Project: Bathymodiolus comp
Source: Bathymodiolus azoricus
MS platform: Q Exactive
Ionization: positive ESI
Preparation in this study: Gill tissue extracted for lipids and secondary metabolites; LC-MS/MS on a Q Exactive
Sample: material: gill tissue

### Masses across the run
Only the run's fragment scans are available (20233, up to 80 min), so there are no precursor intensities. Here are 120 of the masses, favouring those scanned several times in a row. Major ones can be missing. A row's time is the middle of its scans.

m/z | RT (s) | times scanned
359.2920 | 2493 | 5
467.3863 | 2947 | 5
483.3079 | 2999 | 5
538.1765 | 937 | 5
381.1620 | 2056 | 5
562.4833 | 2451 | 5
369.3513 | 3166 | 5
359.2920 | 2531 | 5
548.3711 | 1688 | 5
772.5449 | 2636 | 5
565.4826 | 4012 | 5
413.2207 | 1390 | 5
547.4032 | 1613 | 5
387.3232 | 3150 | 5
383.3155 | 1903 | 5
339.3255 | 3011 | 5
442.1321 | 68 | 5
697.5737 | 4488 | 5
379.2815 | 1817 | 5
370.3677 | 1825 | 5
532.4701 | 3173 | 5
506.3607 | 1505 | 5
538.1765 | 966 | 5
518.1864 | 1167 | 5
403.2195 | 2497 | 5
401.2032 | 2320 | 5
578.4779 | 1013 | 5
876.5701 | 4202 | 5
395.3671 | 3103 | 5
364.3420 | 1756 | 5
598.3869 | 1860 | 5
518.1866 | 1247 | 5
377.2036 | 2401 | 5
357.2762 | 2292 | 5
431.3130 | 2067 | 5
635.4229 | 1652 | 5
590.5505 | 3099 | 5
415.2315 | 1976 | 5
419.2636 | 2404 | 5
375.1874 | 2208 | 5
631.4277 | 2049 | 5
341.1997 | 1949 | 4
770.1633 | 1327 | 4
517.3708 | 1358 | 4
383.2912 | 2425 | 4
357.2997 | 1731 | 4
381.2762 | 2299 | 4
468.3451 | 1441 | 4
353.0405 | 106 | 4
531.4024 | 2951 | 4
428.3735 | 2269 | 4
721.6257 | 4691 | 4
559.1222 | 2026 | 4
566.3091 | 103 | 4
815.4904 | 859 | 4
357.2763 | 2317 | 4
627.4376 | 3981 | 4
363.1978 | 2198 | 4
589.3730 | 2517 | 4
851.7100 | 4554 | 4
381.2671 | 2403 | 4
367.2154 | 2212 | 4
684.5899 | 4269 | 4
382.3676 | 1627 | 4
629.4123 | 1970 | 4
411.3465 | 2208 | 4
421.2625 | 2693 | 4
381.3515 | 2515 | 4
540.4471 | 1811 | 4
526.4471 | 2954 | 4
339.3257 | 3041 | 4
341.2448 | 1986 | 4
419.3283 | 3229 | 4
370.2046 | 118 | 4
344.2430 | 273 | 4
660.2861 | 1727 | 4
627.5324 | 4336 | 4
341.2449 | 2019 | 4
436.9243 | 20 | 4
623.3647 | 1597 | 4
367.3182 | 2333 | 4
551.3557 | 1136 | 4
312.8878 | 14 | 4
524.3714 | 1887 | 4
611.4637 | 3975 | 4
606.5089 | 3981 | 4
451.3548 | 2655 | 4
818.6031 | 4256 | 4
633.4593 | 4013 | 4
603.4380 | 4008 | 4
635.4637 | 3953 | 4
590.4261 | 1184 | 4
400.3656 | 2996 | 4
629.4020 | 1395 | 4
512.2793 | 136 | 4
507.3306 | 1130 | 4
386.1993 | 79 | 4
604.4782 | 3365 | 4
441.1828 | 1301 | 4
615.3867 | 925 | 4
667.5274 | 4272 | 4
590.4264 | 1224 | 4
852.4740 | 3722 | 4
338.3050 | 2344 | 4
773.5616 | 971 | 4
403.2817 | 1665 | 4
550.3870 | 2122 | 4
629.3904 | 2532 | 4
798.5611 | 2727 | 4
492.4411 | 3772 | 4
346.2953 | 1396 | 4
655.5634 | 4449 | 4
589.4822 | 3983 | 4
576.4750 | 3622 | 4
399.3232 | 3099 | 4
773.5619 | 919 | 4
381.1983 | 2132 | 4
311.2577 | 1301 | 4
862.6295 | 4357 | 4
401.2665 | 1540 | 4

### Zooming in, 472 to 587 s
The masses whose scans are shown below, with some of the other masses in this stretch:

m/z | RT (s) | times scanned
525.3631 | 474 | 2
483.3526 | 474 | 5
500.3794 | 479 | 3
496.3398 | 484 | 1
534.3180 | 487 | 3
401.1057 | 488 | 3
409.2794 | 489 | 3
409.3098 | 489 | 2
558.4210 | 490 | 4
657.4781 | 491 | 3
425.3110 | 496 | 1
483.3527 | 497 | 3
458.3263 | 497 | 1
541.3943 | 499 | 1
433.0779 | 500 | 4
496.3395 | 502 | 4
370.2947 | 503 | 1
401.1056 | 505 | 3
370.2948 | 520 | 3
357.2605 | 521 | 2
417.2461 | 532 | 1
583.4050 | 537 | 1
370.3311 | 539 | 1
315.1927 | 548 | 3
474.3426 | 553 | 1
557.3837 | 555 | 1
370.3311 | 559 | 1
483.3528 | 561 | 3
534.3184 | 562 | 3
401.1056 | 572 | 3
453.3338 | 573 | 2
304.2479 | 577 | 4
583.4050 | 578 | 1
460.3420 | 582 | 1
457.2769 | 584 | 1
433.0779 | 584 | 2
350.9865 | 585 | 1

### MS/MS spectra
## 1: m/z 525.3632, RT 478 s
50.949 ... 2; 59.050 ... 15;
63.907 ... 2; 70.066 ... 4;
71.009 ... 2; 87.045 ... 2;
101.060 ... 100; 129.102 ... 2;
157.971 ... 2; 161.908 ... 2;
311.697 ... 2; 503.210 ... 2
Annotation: Best ion formula, uncertain: C26H53O10+. This scan alone may not settle the call. Estimated probability 0.88.
Annotated peaks: 59.050: C3H7O+; 101.060: C5H9O2+

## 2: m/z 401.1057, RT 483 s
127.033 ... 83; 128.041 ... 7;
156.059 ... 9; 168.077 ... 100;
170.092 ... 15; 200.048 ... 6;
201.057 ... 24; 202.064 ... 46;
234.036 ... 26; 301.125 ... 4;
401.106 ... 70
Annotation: C14H21N6O4S2+; most likely C14H20N6O4S2 as [M+H]+. No structure assigned. Estimated probability 0.95.
Annotated peaks: 127.033: C5H7N2S+; 156.059: C6H10N3S+; 168.077: C7H10N3O2+; 170.092: C7H12N3O2+; 202.064: C7H12N3O2S+; 234.036: C7H12N3O2S2+; 401.106: precursor
Chance of each structure for C14H20N6O4S2 [M+H]+: ovothiol A disulfide, Cn1cnc(SSc2ncn(C)c2CC(N)C(=O)O)c1CC(N)C(=O)O (0.44); Cn1cnc(CC(N)C(=O)O)c1SSc1c(CC(N)C(=O)O)ncn1C (0.14); something else (0.42)

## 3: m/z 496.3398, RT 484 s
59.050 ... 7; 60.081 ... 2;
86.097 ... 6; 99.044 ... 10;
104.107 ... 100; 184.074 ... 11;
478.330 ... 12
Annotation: Composition C24H51NO7P+; not identified further. Estimated probability 1.00.
Annotated peaks: 59.050: C3H7O+; 86.097: C5H12N+; 99.044: C5H7O2+; 104.107: C5H14NO+; 184.074: C5H15NO4P+; 478.330: C24H49NO6P+ (loss of H2O)

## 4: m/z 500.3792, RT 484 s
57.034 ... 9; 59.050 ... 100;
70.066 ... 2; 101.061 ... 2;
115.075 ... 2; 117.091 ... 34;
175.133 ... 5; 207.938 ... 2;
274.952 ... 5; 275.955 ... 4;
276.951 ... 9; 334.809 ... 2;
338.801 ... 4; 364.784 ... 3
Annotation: PPG (8), CC(O)COC(C)COC(C)COC(C)COC(C)COC(C)COC(C)COC(C)CO or a close isomer (C24H50O9, [M+NH4]+). Estimated probability 0.97.
Annotated peaks: 57.034: C3H5O+; 59.050: C3H7O+; 117.091: C6H13O2+; 175.133: C9H19O3+
Chance of each structure for C24H50O9 [M+NH4]+: PPG (8), CC(O)COC(C)COC(C)COC(C)COC(C)COC(C)COC(C)COC(C)CO (0.40); CC(O)COC(C)COC(C)COC(C)COCC(C)OCC(C)OCC(C)OCC(C)O (0.10); something else (0.50)

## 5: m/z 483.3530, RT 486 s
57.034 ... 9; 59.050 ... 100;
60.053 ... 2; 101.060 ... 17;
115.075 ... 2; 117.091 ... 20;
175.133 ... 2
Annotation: Neutral formula C24H50O9 ([M+H]+); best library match PPG (8), SMILES CC(O)COC(C)COC(C)COC(C)COC(C)COC(C)COC(C)COC(C)CO. Stereochemistry is not determined.
Annotated peaks: 57.034: C3H5O+; 59.050: C3H7O+; 115.075: C6H11O2+; 117.091: C6H13O2+; 175.133: C9H19O3+

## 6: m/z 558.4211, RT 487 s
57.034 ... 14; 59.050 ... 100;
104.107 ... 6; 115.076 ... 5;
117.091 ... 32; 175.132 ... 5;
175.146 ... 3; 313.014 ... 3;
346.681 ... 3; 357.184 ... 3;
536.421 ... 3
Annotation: PPG (9), CC(O)COC(C)COC(C)COC(C)COC(C)COC(C)COC(C)COC(C)COC(C)CO or a close isomer (C27H56O10, [M+NH4]+). Estimated probability 0.93.
Annotated peaks: 57.034: C3H5O+; 59.050: C3H7O+; 115.076: C6H11O2+; 117.091: C6H13O2+
Chance of each structure for C27H56O10 [M+NH4]+: PPG (9), CC(O)COC(C)COC(C)COC(C)COC(C)COC(C)COC(C)COC(C)COC(C)CO (0.49); something else (0.51)

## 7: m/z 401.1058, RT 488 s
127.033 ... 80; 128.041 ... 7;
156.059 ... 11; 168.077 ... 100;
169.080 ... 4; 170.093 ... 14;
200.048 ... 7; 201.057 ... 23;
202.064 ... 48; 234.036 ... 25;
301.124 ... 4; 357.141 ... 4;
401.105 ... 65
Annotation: C14H21N6O4S2+; most likely C14H20N6O4S2 as [M+H]+. No structure assigned. Estimated probability 0.95. Likely class: Carboxylic acids and derivatives.
Annotated peaks: 127.033: C5H7N2S+; 156.059: C6H10N3S+; 168.077: C7H10N3O2+; 170.093: C7H12N3O2+; 202.064: C7H12N3O2S+; 301.124: C14H17N6S+; 401.105: precursor
Chance of each structure for C14H20N6O4S2 [M+H]+: ovothiol A disulfide, Cn1cnc(SSc2ncn(C)c2CC(N)C(=O)O)c1CC(N)C(=O)O (0.44); Cn1cnc(CC(N)C(=O)O)c1SSc1c(CC(N)C(=O)O)ncn1C (0.14); something else (0.42)

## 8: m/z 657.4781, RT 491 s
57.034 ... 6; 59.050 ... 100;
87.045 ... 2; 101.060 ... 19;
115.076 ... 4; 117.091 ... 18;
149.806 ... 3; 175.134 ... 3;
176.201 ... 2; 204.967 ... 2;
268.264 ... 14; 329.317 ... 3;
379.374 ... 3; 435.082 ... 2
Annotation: Best structure, with high confidence: PPG (11), CC(O)COC(C)COC(C)COC(C)COC(C)COC(C)COC(C)COC(C)COC(C)COC(C)COC(C)CO (C33H68O12, [M+H]+). Estimated probability 0.92. Likely class: Organooxygen compounds.
Annotated peaks: 57.034: C3H5O+; 59.050: C3H7O+; 101.060: C5H9O2+; 117.091: C6H13O2+
Chance of each structure for C33H68O12 [M+H]+: PPG (11), CC(O)COC(C)COC(C)COC(C)COC(C)COC(C)COC(C)COC(C)COC(C)COC(C)COC(C)CO (0.92); something else (0.08)

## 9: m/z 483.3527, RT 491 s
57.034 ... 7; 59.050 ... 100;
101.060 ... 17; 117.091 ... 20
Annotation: [M+H]+ of PPG (8) (C24H50O9); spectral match. C(O)C(C)OCC(C)OCC(C)OCC(C)OCC(C)OCC(C)OCC(C)OCC(C)O No standard was run, so an isomer is possible.
Annotated peaks: 57.034: C3H5O+; 59.050: C3H7O+; 117.091: C6H13O2+

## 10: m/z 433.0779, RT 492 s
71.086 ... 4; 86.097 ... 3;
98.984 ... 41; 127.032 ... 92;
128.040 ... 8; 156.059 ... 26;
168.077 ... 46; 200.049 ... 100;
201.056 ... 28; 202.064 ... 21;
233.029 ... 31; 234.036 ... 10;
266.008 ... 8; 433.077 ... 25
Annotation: C14H21N6O4S3+; most likely C14H20N6O4S3 as [M+H]+. No structure assigned. Estimated probability 0.88.
Annotated peaks: 127.032: C5H7N2S+; 156.059: C6H10N3S+; 168.077: C7H10N3O2+; 200.049: C7H10N3O2S+; 433.077: precursor
Chance of each structure for C14H20N6O4S3 [M+H]+: Cn1cnc(SSSc2ncn(C)c2CC(N)C(=O)O)c1CC(N)C(=O)O (in silico) (0.19); something else (0.81)

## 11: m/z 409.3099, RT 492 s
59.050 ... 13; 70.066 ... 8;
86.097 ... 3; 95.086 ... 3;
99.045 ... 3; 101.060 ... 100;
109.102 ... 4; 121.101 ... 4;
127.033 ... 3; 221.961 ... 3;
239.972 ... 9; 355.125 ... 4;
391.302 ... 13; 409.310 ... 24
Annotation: Composition C28H41O2+; not identified further. Another ion of the same compound would help confirm this. Estimated probability 0.93.
Annotated peaks: 59.050: C3H7O+; 101.060: C5H9O2+; 409.310: precursor

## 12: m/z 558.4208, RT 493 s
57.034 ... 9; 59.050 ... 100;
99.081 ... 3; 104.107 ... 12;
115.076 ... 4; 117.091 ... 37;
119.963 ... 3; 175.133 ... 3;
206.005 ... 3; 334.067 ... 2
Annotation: PPG (9), CC(O)COC(C)COC(C)COC(C)COC(C)COC(C)COC(C)COC(C)COC(C)CO or a close isomer (C27H56O10, [M+NH4]+). Estimated probability 0.93.
Annotated peaks: 57.034: C3H5O+; 59.050: C3H7O+; 115.076: C6H11O2+; 117.091: C6H13O2+
Chance of each structure for C27H56O10 [M+NH4]+: PPG (9), CC(O)COC(C)COC(C)COC(C)COC(C)COC(C)COC(C)COC(C)COC(C)CO (0.48); something else (0.52)

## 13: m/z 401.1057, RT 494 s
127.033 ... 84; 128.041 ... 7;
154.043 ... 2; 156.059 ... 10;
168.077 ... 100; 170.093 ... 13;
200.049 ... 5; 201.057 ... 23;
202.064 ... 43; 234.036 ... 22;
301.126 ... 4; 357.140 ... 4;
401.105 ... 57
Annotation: C14H21N6O4S2+; most likely C14H20N6O4S2 as [M+H]+. No structure assigned. Estimated probability 0.95.
Annotated peaks: 127.033: C5H7N2S+; 156.059: C6H10N3S+; 168.077: C7H10N3O2+; 170.093: C7H12N3O2+; 200.049: C7H10N3O2S+; 202.064: C7H12N3O2S+; 401.105: precursor
Chance of each structure for C14H20N6O4S2 [M+H]+: ovothiol A disulfide, Cn1cnc(SSc2ncn(C)c2CC(N)C(=O)O)c1CC(N)C(=O)O (0.44); Cn1cnc(CC(N)C(=O)O)c1SSc1c(CC(N)C(=O)O)ncn1C (0.14); something else (0.42)

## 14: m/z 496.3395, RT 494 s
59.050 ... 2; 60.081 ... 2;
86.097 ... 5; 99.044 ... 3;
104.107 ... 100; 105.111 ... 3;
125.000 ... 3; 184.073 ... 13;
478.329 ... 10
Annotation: Composition C24H51NO7P+; not identified further. Estimated probability 1.00.
Annotated peaks: 86.097: C5H12N+; 104.107: C5H14NO+; 184.073: C5H15NO4P+; 478.329: C24H49NO6P+ (loss of H2O)

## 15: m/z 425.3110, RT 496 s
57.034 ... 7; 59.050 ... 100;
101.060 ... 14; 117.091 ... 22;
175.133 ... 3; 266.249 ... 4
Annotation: Level 2: PPG (7) | C21H44O8 | [M+H]+ | CC(O)COC(C)COC(C)COC(C)COC(C)COC(C)COC(C)CO.
Annotated peaks: 57.034: C3H5O+; 59.050: C3H7O+; 117.091: C6H13O2+; 175.133: C9H19O3+

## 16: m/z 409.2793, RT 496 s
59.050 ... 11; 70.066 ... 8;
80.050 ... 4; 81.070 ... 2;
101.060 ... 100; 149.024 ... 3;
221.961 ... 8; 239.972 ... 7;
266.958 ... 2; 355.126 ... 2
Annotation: Composition C20H41O8+; not identified further. Estimated probability 0.92.
Annotated peaks: 59.050: C3H7O+; 101.060: C5H9O2+
Chance of each structure for C20H40O8 [M+H]+: CC(=O)OCC(C)OCC(C)OCC(C)OCC(C)OCC(C)OCC(C)O (in silico) (0.11); CC(=O)OC(C)COC(C)COC(C)COC(C)COC(C)COC(C)CO (in silico) (0.08); something else (0.81)

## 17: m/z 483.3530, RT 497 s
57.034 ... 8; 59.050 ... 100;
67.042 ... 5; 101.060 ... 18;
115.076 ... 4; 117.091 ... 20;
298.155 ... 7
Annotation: Putatively PPG (8) (C24H50O9, [M+H]+): CC(O)COC(C)COC(C)COC(C)COC(C)COC(C)COC(C)COC(C)CO Regioisomers cannot be ruled out by MS2.
Annotated peaks: 57.034: C3H5O+; 59.050: C3H7O+; 115.076: C6H11O2+; 117.091: C6H13O2+

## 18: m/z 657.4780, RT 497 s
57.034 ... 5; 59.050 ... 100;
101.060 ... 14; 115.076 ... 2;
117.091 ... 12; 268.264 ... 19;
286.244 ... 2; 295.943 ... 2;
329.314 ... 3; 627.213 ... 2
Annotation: Best structure, with high confidence: PPG (11), CC(O)COC(C)COC(C)COC(C)COC(C)COC(C)COC(C)COC(C)COC(C)COC(C)COC(C)CO (C33H68O12, [M+H]+). Estimated probability 0.92. Likely class: Organooxygen compounds.
Annotated peaks: 57.034: C3H5O+; 59.050: C3H7O+; 101.060: C5H9O2+; 117.091: C6H13O2+
Chance of each structure for C33H68O12 [M+H]+: PPG (11), CC(O)COC(C)COC(C)COC(C)COC(C)COC(C)COC(C)COC(C)COC(C)COC(C)COC(C)CO (0.92); something else (0.08)

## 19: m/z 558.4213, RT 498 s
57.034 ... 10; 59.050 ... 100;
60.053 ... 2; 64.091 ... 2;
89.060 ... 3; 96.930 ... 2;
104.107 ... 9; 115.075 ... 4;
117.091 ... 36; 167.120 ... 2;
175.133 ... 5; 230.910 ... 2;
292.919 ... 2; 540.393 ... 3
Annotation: PPG (9), CC(O)COC(C)COC(C)COC(C)COC(C)COC(C)COC(C)COC(C)COC(C)CO or a close isomer (C27H56O10, [M+NH4]+). Estimated probability 0.93.
Annotated peaks: 57.034: C3H5O+; 59.050: C3H7O+; 117.091: C6H13O2+; 175.133: C9H19O3+
Chance of each structure for C27H56O10 [M+NH4]+: PPG (9), CC(O)COC(C)COC(C)COC(C)COC(C)COC(C)COC(C)COC(C)COC(C)CO (0.48); something else (0.52)

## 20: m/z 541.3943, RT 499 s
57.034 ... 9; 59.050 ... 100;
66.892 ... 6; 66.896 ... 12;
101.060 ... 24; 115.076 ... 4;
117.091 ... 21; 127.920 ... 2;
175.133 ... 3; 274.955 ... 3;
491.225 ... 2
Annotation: Formula C27H56O10, ion [M+H]+. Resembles PPG (9) (CC(O)COC(C)COC(C)COC(C)COC(C)COC(C)COC(C)COC(C)COC(C)CO) but not peak for peak; possibly an isomer.
Annotated peaks: 57.034: C3H5O+; 59.050: C3H7O+; 115.076: C6H11O2+; 117.091: C6H13O2+; 175.133: C9H19O3+

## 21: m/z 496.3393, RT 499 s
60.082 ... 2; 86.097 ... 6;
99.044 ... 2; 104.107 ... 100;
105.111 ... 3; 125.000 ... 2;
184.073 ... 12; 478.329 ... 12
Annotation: Composition C24H51NO7P+; not identified further. Estimated probability 1.00.
Annotated peaks: 86.097: C5H12N+; 104.107: C5H14NO+; 184.073: C5H15NO4P+

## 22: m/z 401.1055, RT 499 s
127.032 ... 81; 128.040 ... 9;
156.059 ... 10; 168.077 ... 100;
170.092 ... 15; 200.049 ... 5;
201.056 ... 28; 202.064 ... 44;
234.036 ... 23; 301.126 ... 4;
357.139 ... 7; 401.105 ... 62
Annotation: C14H21N6O4S2+; most likely C14H20N6O4S2 as [M+H]+. No structure assigned. Estimated probability 0.95. Likely class: Carboxylic acids and derivatives.
Annotated peaks: 127.032: C5H7N2S+; 156.059: C6H10N3S+; 168.077: C7H10N3O2+; 170.092: C7H12N3O2+; 200.049: C7H10N3O2S+; 202.064: C7H12N3O2S+; 234.036: C7H12N3O2S2+; 401.105: precursor
Chance of each structure for C14H20N6O4S2 [M+H]+: ovothiol A disulfide, Cn1cnc(SSc2ncn(C)c2CC(N)C(=O)O)c1CC(N)C(=O)O (0.44); Cn1cnc(CC(N)C(=O)O)c1SSc1c(CC(N)C(=O)O)ncn1C (0.14); something else (0.42)

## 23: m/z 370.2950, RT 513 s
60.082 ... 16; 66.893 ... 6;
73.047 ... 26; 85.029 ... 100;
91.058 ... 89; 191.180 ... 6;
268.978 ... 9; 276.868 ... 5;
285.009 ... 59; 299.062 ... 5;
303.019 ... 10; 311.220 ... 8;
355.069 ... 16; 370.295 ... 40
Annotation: A weak lead: CAR 14:1, C21H40NO4, [M]+. Much of the strong signal is not assigned to this ion.

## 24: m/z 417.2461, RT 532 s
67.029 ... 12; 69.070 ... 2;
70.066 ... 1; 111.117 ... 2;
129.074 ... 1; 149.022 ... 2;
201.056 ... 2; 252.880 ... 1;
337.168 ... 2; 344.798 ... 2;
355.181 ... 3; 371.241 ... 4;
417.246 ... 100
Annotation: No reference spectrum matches. Candidate ion formulas, none certain: C17H33N6O6+ 0.15. Low-mass fragments fit 111.117 C8H15+, 70.066 C4H8N+, 69.070 C5H9+, 67.029 C3H3N2+.

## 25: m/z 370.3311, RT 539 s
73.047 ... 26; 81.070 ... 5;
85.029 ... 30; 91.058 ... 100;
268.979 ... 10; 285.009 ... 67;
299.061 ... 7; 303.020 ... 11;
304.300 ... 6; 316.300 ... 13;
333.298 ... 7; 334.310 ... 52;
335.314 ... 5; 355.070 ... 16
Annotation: Best ion formula, uncertain: C22H44NO3+. Much of the strong signal is not assigned to this ion.

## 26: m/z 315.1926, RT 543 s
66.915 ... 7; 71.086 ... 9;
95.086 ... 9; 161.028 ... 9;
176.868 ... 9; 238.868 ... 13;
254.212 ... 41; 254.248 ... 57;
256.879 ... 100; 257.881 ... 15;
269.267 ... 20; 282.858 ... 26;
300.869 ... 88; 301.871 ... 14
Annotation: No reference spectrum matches. No formula scored well. Low-mass fragments fit 95.086 C7H11+, 71.086 C5H11+.

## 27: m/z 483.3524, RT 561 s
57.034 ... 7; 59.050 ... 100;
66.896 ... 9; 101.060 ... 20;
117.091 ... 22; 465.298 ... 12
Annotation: [M+H]+ of C24H50O9; best candidate, uncertain: PPG (8), CC(O)COC(C)COC(C)COC(C)COC(C)COC(C)COC(C)COC(C)CO. Estimated probability 0.58. Likely class: Organooxygen compounds.
Annotated peaks: 57.034: C3H5O+; 59.050: C3H7O+; 101.060: C5H9O2+; 117.091: C6H13O2+
Chance of each structure for C24H50O9 [M+H]+: PPG (8), CC(O)COC(C)COC(C)COC(C)COC(C)COC(C)COC(C)COC(C)CO (0.58); something else (0.42)

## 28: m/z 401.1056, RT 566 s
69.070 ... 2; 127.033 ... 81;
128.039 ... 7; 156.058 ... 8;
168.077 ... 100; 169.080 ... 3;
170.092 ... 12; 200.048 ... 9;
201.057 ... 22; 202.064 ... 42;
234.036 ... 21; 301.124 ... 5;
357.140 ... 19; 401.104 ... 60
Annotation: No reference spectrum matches. No formula scored well. Low-mass fragments fit 170.092 C7H12N3O2+, 168.077 C7H10N3O2+.

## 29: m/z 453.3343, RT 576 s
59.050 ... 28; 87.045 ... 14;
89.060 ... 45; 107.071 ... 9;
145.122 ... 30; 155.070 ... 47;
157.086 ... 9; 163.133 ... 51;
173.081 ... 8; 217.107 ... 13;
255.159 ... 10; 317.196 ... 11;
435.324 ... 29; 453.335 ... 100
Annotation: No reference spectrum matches. Candidate ion formulas, none certain: C23H50O6P+ 0.82. Top candidate: [M+H]+ of C23H49O6P. Under C23H50O6P+: fragments: 435.324 C23H48O5P+, 163.133 C8H19O3+, 157.086 C8H13O3+, 155.070 C8H11O3+, 145.122 C8H17O2+, 107.071 C4H11O3+, 87.045 C4H7O2+, 59.050 C3H7O+. Precursor loses H2O to 435.324.

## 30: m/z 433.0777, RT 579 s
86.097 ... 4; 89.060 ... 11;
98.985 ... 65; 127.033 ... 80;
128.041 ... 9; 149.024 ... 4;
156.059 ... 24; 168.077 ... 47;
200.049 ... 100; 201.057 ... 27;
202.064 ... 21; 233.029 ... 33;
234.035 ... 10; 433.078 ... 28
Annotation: C14H21N6O4S3+; most likely C14H20N6O4S3 as [M+H]+. No structure assigned. Estimated probability 0.88.
Annotated peaks: 127.033: C5H7N2S+; 156.059: C6H10N3S+; 168.077: C7H10N3O2+; 200.049: C7H10N3O2S+; 202.064: C7H12N3O2S+; 433.078: precursor
Chance of each structure for C14H20N6O4S3 [M+H]+: Cn1cnc(SSSc2ncn(C)c2CC(N)C(=O)O)c1CC(N)C(=O)O (in silico) (0.19); something else (0.81)

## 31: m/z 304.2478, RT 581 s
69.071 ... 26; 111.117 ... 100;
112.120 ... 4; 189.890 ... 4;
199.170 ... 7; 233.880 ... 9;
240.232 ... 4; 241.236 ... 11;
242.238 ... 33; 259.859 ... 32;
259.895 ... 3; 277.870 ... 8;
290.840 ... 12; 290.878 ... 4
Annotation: [M+NH4]+ of C16H30O4; best candidate, uncertain: 2,2,4-Trimethyl-1,3-pentadienol diisobutyrate, CC(C)C(=O)OCC(C)(C)C(OC(=O)C(C)C)C(C)C. Estimated probability 0.69.
Annotated peaks: 69.071: C5H9+; 111.117: C8H15+; 199.170: C12H23O2+; 240.232: C15H30NO+ (loss of CH2O2 + H2O)
Chance of each structure for C16H30O4 [M+NH4]+: 2,2,4-Trimethyl-1,3-pentadienol diisobutyrate, CC(C)C(=O)OCC(C)(C)C(OC(=O)C(C)C)C(C)C (0.69); (3-butanoyloxy-2,2,4-trimethylpentyl) butanoate, CCCC(=O)OCC(C)(C)C(OC(=O)CCC)C(C)C (0.05); something else (0.26)

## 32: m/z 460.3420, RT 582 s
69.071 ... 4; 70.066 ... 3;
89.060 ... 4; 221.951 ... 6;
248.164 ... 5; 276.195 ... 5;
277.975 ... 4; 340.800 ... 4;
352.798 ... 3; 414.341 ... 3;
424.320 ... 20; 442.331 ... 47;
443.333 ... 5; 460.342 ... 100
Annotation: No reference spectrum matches. No formula scored well. Low-mass fragments fit 89.060 C4H9O2+, 70.066 C4H8N+, 69.071 C5H9+.

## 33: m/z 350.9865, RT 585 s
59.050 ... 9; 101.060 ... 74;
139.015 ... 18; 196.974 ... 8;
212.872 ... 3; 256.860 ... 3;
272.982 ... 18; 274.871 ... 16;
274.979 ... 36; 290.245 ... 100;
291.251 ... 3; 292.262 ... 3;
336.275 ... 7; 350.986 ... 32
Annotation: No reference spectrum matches. No formula scored well. Low-mass fragments fit 101.060 C5H9O2+, 59.050 C3H7O+.

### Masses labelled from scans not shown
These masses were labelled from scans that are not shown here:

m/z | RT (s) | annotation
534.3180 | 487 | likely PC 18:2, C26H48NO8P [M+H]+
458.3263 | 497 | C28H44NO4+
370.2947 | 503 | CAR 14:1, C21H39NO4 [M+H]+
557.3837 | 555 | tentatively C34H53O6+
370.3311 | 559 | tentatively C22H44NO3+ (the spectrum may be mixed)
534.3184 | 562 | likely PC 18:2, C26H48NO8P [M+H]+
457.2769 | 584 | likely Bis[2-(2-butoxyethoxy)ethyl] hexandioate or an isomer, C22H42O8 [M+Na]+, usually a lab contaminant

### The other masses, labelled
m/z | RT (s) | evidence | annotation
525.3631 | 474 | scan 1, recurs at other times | tentatively C26H53O10+ (perhaps background, or a peak's tail)
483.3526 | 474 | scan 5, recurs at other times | putatively PPG (8), C24H50O9 [M+H]+, usually a lab contaminant (perhaps background, or a peak's tail)
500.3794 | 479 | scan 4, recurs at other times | PPG (8) or an isomer, C24H50O9 [M+NH4]+, usually a lab contaminant (perhaps background, or a peak's tail)
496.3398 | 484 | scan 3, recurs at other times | C24H51NO7P+ (perhaps background, or a peak's tail)
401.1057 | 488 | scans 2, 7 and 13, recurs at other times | probably C14H20N6O4S2 [M+H]+ (perhaps background, or a peak's tail)
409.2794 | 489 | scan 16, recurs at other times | C20H41O8+ (perhaps background, or a peak's tail)
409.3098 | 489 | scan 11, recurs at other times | probably C28H41O2+ (perhaps background, or a peak's tail)
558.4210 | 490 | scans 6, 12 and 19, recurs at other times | PPG (9) or an isomer, C27H56O10 [M+NH4]+, usually a lab contaminant (perhaps background, or a peak's tail)
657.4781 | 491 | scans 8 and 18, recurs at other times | PPG (11), C33H68O12 [M+H]+, usually a lab contaminant (perhaps background, or a peak's tail)
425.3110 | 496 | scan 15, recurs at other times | putatively PPG (7), C21H44O8 [M+H]+, usually a lab contaminant (perhaps background, or a peak's tail)
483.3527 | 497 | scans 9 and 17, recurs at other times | putatively PPG (8), C24H50O9 [M+H]+, usually a lab contaminant (perhaps background, or a peak's tail)
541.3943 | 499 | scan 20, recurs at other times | tentatively PPG (9) or an isomer, C27H56O10 [M+H]+, usually a lab contaminant (perhaps background, or a peak's tail)
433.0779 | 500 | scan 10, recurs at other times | probably C14H20N6O4S3 [M+H]+ (perhaps background, or a peak's tail)
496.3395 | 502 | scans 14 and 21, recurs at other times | C24H51NO7P+ (perhaps background, or a peak's tail)
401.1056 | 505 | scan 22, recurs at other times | probably C14H20N6O4S2 [M+H]+ (perhaps background, or a peak's tail)
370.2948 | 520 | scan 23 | tentatively CAR 14:1, C21H40NO4 [M]+ (the spectrum may be mixed)
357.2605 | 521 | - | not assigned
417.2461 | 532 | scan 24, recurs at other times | not assigned (perhaps background, or a peak's tail)
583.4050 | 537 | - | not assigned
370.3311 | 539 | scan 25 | tentatively C22H44NO3+ (the spectrum may be mixed)
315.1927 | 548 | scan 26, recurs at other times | not assigned (perhaps background, or a peak's tail)
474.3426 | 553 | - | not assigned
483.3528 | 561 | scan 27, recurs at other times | tentatively PPG (8), C24H50O9 [M+H]+, usually a lab contaminant (perhaps background, or a peak's tail)
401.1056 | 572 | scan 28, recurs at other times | not assigned (perhaps background, or a peak's tail)
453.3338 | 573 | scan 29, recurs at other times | not assigned (perhaps background, or a peak's tail)
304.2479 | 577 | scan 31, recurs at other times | tentatively 2,2,4-Trimethyl-1,3-pentadienol diisobutyrate, C16H30O4 [M+NH4]+, usually a lab contaminant (perhaps background, or a peak's tail)
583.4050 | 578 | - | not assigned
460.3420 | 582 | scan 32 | not assigned
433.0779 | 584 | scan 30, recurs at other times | probably C14H20N6O4S3 [M+H]+ (perhaps background, or a peak's tail)
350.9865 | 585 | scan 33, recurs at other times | not assigned (perhaps background, or a peak's tail)